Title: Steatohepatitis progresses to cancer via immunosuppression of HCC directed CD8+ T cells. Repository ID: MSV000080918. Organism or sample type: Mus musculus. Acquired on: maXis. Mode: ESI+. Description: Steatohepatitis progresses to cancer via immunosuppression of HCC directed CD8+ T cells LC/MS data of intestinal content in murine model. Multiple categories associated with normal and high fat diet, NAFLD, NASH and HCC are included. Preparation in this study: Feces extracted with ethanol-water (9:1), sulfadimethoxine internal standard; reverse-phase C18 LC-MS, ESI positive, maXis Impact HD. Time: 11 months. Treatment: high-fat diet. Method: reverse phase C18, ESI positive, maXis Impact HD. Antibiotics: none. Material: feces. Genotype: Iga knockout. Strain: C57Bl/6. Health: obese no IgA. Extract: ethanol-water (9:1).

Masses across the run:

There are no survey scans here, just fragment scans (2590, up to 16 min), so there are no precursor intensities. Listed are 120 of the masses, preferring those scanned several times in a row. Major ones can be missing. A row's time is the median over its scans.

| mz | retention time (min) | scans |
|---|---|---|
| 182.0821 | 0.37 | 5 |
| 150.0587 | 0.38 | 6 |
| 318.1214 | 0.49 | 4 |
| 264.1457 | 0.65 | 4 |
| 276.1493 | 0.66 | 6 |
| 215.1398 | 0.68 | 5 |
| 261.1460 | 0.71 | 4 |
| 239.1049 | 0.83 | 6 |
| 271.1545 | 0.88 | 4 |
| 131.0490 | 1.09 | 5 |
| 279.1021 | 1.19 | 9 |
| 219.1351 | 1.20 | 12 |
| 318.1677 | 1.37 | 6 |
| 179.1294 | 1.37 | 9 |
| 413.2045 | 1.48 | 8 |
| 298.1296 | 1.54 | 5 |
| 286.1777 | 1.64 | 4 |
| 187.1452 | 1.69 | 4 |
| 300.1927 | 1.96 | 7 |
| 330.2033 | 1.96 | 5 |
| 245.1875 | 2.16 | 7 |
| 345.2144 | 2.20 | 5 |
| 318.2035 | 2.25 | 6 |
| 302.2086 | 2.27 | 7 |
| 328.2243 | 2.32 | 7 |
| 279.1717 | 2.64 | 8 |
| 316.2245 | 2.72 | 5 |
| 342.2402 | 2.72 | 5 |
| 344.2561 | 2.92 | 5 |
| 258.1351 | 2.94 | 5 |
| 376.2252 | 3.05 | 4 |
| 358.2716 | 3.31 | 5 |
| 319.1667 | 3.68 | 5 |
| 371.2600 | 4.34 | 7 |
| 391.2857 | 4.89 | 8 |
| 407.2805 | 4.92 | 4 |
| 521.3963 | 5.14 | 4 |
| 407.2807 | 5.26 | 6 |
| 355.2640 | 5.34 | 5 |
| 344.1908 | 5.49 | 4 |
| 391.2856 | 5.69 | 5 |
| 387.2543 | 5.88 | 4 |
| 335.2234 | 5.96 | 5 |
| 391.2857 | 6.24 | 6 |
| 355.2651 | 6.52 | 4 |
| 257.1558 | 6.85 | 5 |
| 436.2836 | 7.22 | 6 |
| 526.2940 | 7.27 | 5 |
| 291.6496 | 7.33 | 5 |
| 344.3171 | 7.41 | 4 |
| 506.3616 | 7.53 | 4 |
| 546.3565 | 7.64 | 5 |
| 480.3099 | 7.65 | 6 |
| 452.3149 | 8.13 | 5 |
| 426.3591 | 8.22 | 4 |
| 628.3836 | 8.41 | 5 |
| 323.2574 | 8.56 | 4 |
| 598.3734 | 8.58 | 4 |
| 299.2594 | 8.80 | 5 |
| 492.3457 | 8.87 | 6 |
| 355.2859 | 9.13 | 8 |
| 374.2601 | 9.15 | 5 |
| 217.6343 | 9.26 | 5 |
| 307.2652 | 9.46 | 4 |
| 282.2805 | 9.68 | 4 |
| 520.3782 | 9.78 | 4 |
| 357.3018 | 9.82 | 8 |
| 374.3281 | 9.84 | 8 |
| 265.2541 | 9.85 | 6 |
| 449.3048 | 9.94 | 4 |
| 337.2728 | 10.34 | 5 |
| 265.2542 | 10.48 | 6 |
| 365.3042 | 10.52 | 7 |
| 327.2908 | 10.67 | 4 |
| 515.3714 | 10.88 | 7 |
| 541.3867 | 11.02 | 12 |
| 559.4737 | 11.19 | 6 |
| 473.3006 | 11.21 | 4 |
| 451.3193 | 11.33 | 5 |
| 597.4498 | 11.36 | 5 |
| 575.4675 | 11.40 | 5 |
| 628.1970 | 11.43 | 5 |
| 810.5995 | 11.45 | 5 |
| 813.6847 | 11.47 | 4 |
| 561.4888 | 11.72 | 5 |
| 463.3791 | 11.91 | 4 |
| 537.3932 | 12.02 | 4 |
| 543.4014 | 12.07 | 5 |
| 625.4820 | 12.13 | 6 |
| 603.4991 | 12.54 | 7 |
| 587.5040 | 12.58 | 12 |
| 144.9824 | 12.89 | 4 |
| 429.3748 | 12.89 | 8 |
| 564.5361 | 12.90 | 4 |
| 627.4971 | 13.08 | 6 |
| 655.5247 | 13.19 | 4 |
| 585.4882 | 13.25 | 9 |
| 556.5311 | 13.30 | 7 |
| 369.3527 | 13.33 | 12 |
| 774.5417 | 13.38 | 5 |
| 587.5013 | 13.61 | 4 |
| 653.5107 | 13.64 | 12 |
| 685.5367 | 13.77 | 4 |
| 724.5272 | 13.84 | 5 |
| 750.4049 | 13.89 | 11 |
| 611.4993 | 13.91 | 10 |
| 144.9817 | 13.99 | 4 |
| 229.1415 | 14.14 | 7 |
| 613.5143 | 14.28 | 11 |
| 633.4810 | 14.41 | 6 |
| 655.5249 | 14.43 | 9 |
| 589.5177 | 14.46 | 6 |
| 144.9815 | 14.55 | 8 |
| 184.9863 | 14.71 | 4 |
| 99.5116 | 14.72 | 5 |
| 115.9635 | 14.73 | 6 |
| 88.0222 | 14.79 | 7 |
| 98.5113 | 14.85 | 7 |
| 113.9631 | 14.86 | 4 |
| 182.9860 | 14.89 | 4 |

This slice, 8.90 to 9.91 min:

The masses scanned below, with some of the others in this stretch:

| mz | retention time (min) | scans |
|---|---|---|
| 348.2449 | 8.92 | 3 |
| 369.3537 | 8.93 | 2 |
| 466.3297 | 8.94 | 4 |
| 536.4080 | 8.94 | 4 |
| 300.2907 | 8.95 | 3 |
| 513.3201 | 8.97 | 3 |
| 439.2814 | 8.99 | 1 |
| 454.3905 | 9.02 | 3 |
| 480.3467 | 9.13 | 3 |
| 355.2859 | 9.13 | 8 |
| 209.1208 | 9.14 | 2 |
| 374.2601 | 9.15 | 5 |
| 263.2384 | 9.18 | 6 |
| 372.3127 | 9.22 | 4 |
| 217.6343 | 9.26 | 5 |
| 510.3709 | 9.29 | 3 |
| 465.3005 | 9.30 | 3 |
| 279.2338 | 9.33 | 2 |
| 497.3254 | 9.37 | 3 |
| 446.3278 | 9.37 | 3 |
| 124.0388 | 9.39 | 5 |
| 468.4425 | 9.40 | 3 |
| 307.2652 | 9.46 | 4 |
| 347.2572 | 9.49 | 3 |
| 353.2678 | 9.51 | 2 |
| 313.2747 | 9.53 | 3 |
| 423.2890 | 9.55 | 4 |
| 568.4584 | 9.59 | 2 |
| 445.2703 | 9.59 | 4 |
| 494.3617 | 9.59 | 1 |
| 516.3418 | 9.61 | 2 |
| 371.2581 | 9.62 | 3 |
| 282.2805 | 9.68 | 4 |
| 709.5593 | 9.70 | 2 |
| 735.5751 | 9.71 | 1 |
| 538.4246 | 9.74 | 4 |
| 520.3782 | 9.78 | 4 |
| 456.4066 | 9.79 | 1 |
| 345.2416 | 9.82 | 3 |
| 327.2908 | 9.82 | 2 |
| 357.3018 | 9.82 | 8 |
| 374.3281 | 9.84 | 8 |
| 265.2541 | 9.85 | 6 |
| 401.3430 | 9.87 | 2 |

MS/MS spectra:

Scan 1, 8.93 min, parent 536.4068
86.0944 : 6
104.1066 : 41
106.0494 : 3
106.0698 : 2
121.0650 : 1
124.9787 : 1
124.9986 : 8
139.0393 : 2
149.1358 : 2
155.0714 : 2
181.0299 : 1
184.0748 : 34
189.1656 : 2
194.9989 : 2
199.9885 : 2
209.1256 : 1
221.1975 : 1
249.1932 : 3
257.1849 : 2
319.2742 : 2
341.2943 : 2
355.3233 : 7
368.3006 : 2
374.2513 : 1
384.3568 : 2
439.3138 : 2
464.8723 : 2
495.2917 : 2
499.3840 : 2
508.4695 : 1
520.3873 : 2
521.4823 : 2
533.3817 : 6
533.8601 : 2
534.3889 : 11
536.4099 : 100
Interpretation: Tentatively the lipid LPC O-20:1 (C28H58NO6P, [M+H]+).
Fragment ions:
  104.1066 C5H14NO+
  106.0494 C3H8NO3+
  124.9986 C2H6O4P+
  536.4099 precursor

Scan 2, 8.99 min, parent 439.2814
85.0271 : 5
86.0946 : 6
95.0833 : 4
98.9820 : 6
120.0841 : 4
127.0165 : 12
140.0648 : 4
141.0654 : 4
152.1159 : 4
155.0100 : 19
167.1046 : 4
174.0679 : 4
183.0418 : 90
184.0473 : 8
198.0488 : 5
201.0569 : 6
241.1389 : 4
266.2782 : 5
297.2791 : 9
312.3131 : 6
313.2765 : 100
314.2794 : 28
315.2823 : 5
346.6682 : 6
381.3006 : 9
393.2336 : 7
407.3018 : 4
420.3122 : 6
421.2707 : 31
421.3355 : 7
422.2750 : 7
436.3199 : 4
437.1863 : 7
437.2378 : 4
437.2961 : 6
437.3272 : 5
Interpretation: Best ion formula, uncertain: C21H44O7P+. A better scan would help confirm this.
Ranked candidates for C21H43O7P [M+H]+:
  CCCCCCCCCCCCCCCC(=O)OCC(O)COP(=O)(O)OCC, p=30%
  CCCCCCCCCCCCCCCC(=O)OCC(O)COP(=O)(OC)OC, p=8%
  not listed, p=62%
Fragment ions:
  127.0165 C2H8O4P+
  155.0100 C3H8O5P+
  183.0418 C5H12O5P+
  297.2791 C19H37O2+ (C2H7O5P lost)
  421.2707 C21H42O6P+ (H2O lost)

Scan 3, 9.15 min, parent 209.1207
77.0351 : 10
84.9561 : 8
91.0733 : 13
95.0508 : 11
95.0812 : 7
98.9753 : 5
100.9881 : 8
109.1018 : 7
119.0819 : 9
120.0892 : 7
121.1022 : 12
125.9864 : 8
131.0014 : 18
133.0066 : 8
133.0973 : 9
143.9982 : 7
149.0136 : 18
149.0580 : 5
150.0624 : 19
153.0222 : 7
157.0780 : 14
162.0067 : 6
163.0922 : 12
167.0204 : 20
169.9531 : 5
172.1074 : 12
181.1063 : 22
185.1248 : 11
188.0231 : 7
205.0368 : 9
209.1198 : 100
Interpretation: No confident match or formula.

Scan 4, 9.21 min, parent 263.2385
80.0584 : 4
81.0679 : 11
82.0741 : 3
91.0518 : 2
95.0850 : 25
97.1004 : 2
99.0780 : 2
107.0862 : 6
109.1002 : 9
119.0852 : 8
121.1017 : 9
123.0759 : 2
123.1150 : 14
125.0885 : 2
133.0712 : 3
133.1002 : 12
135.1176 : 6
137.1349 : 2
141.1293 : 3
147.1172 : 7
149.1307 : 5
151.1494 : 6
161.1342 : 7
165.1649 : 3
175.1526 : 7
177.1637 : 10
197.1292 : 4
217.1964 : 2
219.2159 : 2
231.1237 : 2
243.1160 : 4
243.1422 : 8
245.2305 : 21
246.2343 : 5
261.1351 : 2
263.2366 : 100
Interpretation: Ion formula C18H31O+; adduct and structure open. Likely class: Fatty Acyls. May be an in-source fragment.
Fragment ions:
  95.0850 C7H11+ (C11H20O lost)
  97.1004 C7H13+ (C11H18O lost)
  107.0862 C8H11+ (C10H20O lost)
  109.1002 C8H13+ (C10H18O lost)
  119.0852 C9H11+ (C9H20O lost)
  121.1017 C9H13+ (C9H18O lost)
  133.1002 C10H13+ (C8H18O lost)
  135.1176 C10H15+ (C8H16O lost)
  147.1172 C11H15+ (C7H16O lost)
  151.1494 C11H19+ (C7H12O lost)
  165.1649 C12H21+ (C6H10O lost)
  177.1637 C13H21+ (C5H10O lost)
  217.1964 C16H25+ (C2H6O lost)
  263.2366 precursor

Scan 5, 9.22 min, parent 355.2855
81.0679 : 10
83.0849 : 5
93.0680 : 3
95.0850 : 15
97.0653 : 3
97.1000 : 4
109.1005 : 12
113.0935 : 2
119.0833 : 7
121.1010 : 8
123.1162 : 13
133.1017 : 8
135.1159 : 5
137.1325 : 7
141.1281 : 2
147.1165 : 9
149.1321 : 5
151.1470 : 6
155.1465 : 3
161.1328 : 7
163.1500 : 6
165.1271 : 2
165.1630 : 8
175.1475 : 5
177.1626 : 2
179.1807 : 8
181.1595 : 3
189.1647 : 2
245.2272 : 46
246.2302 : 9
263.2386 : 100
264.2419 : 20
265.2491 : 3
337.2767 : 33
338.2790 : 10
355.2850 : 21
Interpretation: C21H38O4, seen as [M+H]+: MG 18:2. (monoacylglycerol).
Fragment ions:
  83.0849 C6H11+
  95.0850 C7H11+
  97.0653 C6H9O+
  97.1000 C7H13+
  109.1005 C8H13+
  121.1010 C9H13+
  123.1162 C9H15+
  133.1017 C10H13+
  135.1159 C10H15+
  137.1325 C10H17+
  141.1281 C9H17O+
  147.1165 C11H15+
  149.1321 C11H17+
  151.1470 C11H19+
  161.1328 C12H17+
  165.1630 C12H21+ (C9H18O4 lost)
  175.1475 C13H19+
  177.1626 C13H21+ (C8H18O4 lost)
  179.1807 C13H23+ (C8H16O4 lost)
  181.1595 C12H21O+ (C9H18O3 lost)
  189.1647 C14H21+
  245.2272 C18H29+
  263.2386 C18H31O+ (C3H8O3 lost)
  355.2850 precursor

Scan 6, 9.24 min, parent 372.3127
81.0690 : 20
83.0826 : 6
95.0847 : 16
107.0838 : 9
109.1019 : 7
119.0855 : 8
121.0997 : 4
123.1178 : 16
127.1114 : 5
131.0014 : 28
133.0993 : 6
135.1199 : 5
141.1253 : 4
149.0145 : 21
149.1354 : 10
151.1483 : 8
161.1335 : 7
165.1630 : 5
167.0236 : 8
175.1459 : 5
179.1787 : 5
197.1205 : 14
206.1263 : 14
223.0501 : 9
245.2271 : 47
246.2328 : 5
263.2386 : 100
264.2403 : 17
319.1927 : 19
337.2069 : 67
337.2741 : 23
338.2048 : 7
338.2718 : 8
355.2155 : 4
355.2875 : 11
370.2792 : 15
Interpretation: Appears at about the same time as scan 5, and the two masses fit one molecule, C21H38O4, as [M+H]+ there and [M+NH4]+ here. So this ion is probably C21H42NO4+.
Fragment ions:
  81.0690 C6H9+
  95.0847 C7H11+
  109.1019 C8H13+
  119.0855 C9H11+
  123.1178 C9H15+
  127.1114 C8H15O+
  151.1483 C11H19+
  161.1335 C12H17+
  165.1630 C12H21+
  179.1787 C13H23+ (C8H19NO4 lost)
  245.2271 C18H29+
  263.2386 C18H31O+
  337.2741 C21H37O3+ (H2O + NH3 lost)
  338.2718 C20H36NO3+

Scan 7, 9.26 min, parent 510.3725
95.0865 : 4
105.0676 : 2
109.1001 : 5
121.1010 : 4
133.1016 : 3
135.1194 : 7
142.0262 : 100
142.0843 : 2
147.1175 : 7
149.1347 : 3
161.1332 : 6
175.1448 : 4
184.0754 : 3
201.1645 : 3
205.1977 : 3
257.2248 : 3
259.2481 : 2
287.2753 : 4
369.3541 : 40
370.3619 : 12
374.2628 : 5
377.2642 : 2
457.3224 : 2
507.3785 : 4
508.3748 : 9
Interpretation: C29H52NO4P, [M+H]+: CC(C)CCCC(C)C1CCC2C3CC=C4CC(OP(=O)(O)OCCN)CCC4(C)C3CCC12C or an isomer (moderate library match).
Fragment ions:
  95.0865 C7H11+
  109.1001 C8H13+
  121.1010 C9H13+
  133.1016 C10H13+
  142.0262 C2H9NO4P+
  147.1175 C11H15+
  161.1332 C12H17+
  201.1645 C15H21+
  257.2248 C19H29+
  287.2753 C21H35+
  369.3541 C27H45+ (C2H8NO4P lost)

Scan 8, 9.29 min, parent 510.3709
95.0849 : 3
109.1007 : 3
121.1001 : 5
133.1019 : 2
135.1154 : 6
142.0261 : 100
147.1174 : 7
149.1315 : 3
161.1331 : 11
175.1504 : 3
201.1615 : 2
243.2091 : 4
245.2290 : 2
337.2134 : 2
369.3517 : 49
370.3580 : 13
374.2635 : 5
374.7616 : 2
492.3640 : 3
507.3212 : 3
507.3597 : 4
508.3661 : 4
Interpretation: C29H52NO4P, [M+H]+: CC(C)CCCC(C)C1CCC2C3CC=C4CC(OP(=O)(O)OCCN)CCC4(C)C3CCC12C or an isomer (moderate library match).
Fragment ions:
  95.0849 C7H11+
  109.1007 C8H13+
  121.1001 C9H13+
  133.1019 C10H13+
  142.0261 C2H9NO4P+
  147.1174 C11H15+
  149.1315 C11H17+
  161.1331 C12H17+
  243.2091 C18H27+
  369.3517 C27H45+ (C2H8NO4P lost)

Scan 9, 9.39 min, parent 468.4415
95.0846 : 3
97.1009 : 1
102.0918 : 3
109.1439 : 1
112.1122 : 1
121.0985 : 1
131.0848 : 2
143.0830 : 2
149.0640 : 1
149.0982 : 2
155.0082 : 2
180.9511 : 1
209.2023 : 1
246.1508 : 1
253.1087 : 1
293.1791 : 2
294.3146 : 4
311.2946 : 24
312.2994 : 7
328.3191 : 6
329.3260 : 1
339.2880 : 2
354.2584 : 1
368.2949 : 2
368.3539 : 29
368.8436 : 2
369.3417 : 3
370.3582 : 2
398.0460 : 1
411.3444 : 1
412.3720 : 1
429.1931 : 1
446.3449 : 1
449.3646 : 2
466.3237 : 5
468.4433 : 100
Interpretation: Best ion formula, uncertain: C29H58NO3+.
Fragment ions:
  95.0846 C7H11+
  97.1009 C7H13+
  102.0918 C5H12NO+
  112.1122 C7H14N+
  131.0848 C10H11+
  294.3146 C20H40N+ (C9H18O3 lost)
  311.2946 C20H39O2+ (C9H19NO lost)
  328.3191 C20H42NO2+ (C9H16O lost)
  339.2880 C21H39O3+ (C8H19N lost)
  368.3539 C23H46NO2+ (C6H12O lost)
  468.4433 precursor

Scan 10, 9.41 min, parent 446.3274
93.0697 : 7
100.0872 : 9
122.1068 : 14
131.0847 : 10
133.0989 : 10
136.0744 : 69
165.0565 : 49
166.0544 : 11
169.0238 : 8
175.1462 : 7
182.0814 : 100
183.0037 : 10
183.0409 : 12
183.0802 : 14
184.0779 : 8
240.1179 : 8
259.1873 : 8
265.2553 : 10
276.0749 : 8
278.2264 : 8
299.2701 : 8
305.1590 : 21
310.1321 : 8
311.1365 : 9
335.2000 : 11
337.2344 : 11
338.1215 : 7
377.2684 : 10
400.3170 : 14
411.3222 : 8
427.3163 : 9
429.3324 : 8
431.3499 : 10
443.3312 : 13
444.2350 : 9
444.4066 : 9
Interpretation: Ion formula C27H44NO4+; adduct and structure open. Likely class: Carboxylic acids and derivatives. A better scan would help confirm this.
Fragment ions:
  93.0697 C7H9+
  131.0847 C10H11+
  136.0744 C8H10NO+
  182.0814 C9H12NO3+
  183.0802 C13H11O+
  377.2684 C23H37O4+ (C4H7N lost)

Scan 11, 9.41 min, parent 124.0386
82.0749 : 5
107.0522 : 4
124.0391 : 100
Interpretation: Best ion formula, uncertain: C6H6NO2+. A better scan would help confirm this.

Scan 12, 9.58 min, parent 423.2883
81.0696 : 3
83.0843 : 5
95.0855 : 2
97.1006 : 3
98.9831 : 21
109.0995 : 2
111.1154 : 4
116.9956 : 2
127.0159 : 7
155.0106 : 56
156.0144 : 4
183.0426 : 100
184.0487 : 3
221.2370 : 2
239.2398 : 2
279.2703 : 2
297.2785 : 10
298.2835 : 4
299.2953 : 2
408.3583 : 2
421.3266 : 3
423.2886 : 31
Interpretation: Best ion formula, uncertain: C21H44O6P+. A better scan would help confirm this.
Fragment ions:
  83.0843 C6H11+
  98.9831 H4O4P+
  127.0159 C2H8O4P+
  155.0106 C3H8O5P+
  183.0426 C5H12O5P+
  297.2785 C19H37O2+ (C2H7O4P lost)
  423.2886 precursor

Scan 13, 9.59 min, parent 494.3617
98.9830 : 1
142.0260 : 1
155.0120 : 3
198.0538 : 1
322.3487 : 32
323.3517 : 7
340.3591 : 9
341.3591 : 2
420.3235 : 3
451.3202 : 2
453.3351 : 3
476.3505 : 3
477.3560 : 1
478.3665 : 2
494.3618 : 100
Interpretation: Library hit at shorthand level: LPE O-20:1 | C25H52NO6P | [M+H]+. Belongs to ether lysophosphatidylethanolamine.
Fragment ions:
  322.3487 C22H44N+ (C3H9O6P lost)
  340.3591 C22H46NO+ (C3H7O5P lost)
  420.3235 C22H47NO4P+ (C3H6O2 lost)
  476.3505 C25H51NO5P+ (H2O lost)
  494.3618 precursor

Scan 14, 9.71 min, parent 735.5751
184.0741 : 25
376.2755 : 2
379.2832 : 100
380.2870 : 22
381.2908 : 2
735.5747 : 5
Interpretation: Ion formula C42H80NaO8+; adduct and structure open. Likely class: Glycerolipids.

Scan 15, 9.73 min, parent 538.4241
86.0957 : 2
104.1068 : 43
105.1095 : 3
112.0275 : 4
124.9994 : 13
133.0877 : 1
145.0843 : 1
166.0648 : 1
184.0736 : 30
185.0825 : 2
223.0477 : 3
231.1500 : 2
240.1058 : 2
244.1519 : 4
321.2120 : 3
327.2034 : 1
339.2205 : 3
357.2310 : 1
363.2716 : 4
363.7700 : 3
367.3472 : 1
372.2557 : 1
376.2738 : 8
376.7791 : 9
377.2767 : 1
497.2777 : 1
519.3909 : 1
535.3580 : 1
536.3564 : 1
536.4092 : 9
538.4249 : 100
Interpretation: Tentatively the lipid LPC O-20:0 (C28H60NO6P, [M+H]+).
Fragment ions:
  86.0957 C5H12N+
  104.1068 C5H14NO+
  124.9994 C2H6O4P+
  184.0736 C5H15NO4P+
  538.4249 precursor

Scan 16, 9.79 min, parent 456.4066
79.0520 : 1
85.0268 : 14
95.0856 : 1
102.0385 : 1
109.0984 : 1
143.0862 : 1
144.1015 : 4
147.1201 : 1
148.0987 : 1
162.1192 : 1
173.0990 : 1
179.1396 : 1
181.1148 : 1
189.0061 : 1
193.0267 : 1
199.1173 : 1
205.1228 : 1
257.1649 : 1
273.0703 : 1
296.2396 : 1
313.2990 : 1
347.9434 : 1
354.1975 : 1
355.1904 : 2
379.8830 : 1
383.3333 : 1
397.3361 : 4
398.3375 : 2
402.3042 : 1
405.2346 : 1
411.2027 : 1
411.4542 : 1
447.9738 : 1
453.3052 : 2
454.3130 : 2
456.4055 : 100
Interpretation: Ion formula C27H54NO4+; adduct and structure open.

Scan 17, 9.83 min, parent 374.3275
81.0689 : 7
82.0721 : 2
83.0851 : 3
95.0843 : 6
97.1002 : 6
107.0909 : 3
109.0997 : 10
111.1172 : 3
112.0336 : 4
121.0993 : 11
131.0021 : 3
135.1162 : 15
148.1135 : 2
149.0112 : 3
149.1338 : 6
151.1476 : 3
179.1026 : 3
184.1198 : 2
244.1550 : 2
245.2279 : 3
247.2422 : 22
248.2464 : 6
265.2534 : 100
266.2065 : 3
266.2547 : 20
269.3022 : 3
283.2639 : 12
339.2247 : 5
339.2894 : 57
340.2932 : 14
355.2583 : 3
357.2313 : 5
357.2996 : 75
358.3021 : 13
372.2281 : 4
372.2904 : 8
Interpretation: Lipid MG 18:1 (C21H40O4, [M+NH4]+); chains and positions are not fixed.
Fragment ions:
  81.0689 C6H9+
  95.0843 C7H11+
  97.1002 C7H13+
  135.1162 C10H15+
  149.1338 C11H17+
  247.2422 C18H31+
  265.2534 C18H33O+
  283.2639 C18H35O2+ (C3H9NO2 lost)
  339.2894 C21H39O3+ (H2O + NH3 lost)
  357.2996 C21H41O4+ (NH3 lost)

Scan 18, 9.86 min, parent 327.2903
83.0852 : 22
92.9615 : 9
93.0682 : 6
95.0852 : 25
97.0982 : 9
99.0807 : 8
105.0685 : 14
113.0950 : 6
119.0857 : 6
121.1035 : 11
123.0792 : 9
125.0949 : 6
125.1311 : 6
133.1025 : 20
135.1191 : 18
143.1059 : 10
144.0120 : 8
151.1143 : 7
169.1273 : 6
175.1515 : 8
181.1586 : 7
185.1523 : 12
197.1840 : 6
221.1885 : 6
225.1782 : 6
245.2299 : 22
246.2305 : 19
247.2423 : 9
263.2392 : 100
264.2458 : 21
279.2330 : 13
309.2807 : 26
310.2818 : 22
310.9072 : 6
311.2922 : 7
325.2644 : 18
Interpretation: Ion formula C20H39O3+; adduct and structure open. Likely class: Fatty Acyls.
Fragment ions:
  83.0852 C6H11+
  95.0852 C7H11+
  99.0807 C6H11O+
  113.0950 C7H13O+
  119.0857 C9H11+
  123.0792 C8H11O+
  125.0949 C8H13O+
  133.1025 C10H13+
  143.1059 C8H15O2+ (C12H24O lost)
  181.1586 C12H21O+ (C8H18O2 lost)
  185.1523 C11H21O2+ (C9H18O lost)
  247.2423 C18H31+
  263.2392 C18H31O+
  279.2330 C18H31O2+
  309.2807 C20H37O2+ (H2O lost)

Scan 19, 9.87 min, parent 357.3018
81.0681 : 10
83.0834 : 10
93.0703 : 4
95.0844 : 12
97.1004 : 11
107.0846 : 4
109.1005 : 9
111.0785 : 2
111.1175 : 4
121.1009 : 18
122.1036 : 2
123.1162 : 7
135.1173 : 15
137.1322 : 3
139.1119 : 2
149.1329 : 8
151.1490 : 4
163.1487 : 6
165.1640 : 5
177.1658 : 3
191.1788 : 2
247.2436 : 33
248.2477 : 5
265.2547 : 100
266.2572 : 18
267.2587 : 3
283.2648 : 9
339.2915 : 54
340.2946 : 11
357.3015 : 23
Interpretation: Comes out with scan 17, and together they fit one molecule, C21H40O4, as [M+NH4]+ there and [M+H]+ here. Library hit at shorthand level: MG 18:1 | C21H40O4 | [M+H]+. Double-bond position and branching are not determined. Class: monoacylglycerol.
Fragment ions:
  93.0703 C7H9+
  95.0844 C7H11+
  97.1004 C7H13+
  107.0846 C8H11+
  109.1005 C8H13+
  111.1175 C8H15+
  121.1009 C9H13+
  123.1162 C9H15+
  135.1173 C10H15+
  137.1322 C10H17+
  139.1119 C9H15O+
  149.1329 C11H17+
  151.1490 C11H19+
  163.1487 C12H19+
  165.1640 C12H21+ (C9H20O4 lost)
  191.1788 C14H23+
  247.2436 C18H31+
  265.2547 C18H33O+ (C3H8O3 lost)
  283.2648 C18H35O2+ (C3H6O2 lost)
  339.2915 C21H39O3+ (H2O lost)
  357.3015 precursor

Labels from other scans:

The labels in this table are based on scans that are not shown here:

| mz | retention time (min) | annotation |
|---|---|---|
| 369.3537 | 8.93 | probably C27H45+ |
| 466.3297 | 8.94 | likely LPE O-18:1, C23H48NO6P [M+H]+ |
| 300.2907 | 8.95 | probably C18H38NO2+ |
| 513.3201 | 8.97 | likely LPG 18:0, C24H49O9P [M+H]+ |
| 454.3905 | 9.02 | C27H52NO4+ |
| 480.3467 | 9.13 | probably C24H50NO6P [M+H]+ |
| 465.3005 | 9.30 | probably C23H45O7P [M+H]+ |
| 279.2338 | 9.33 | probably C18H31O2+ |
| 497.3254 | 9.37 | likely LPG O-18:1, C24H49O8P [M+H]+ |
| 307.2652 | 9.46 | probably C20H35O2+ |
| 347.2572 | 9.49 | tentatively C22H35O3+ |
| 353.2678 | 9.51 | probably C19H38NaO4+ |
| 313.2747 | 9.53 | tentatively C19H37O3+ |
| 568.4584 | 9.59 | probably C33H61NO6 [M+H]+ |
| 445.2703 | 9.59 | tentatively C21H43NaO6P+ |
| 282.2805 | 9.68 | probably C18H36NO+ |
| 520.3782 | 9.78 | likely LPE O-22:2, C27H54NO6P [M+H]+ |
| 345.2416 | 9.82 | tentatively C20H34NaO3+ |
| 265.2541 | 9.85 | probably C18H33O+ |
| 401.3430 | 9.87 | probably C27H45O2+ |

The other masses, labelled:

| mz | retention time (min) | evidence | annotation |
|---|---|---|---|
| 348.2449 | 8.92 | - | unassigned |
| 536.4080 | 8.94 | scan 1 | tentatively LPC O-20:1, C28H58NO6P [M+H]+ |
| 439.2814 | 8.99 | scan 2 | tentatively C21H44O7P+ |
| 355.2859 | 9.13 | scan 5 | putatively MG 18:2, C21H38O4 [M+H]+ |
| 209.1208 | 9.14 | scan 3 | unassigned |
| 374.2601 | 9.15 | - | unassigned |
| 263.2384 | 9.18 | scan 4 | C18H31O+ |
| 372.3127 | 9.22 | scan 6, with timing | probably [M+NH4]+ of the molecule that gives 355.2859 (putatively MG 18:2) |
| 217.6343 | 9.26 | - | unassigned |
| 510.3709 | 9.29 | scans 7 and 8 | tentatively CC(C)CCCC(C)C1CCC2C3CC=C4CC(OP(=O)(O)OCCN)CCC4(C)C3CCC12C or an isomer, C29H52NO4P [M+H]+ |
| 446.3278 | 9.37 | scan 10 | probably C27H44NO4+ |
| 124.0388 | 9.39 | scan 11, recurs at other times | tentatively C6H6NO2+ (perhaps background, or a peak's tail) |
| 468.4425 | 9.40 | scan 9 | tentatively C29H58NO3+ |
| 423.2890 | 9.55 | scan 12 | tentatively C21H44O6P+ |
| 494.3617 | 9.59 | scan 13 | putatively LPE O-20:1, C25H52NO6P [M+H]+ |
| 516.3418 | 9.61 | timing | probably [M+Na]+ of the molecule that gives 494.3617 (putatively LPE O-20:1) |
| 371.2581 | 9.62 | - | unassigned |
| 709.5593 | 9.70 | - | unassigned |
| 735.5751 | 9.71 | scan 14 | C42H80NaO8+ |
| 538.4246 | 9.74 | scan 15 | tentatively LPC O-20:0, C28H60NO6P [M+H]+ |
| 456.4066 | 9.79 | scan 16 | probably C27H54NO4+ |
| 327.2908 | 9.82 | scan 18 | C20H39O3+ |
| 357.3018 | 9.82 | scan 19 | putatively MG 18:1, C21H40O4 [M+H]+ |
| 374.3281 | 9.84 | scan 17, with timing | probably [M+NH4]+ of the molecule that gives 357.3018 (putatively MG 18:1) |

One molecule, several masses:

- At 9.13 min, 2 masses probably come from one molecule, putatively MG 18:2 (C21H38O4): 355.2859 [M+H]+ and 372.3127 [M+NH4]+.
- At 9.59 min, 2 masses probably come from one molecule, putatively LPE O-20:1 (C25H52NO6P): 494.3617 [M+H]+ and 516.3418 [M+Na]+.
- At 9.82 min, 2 masses probably come from one molecule, putatively MG 18:1 (C21H40O4): 357.3018 [M+H]+ and 374.3281 [M+NH4]+.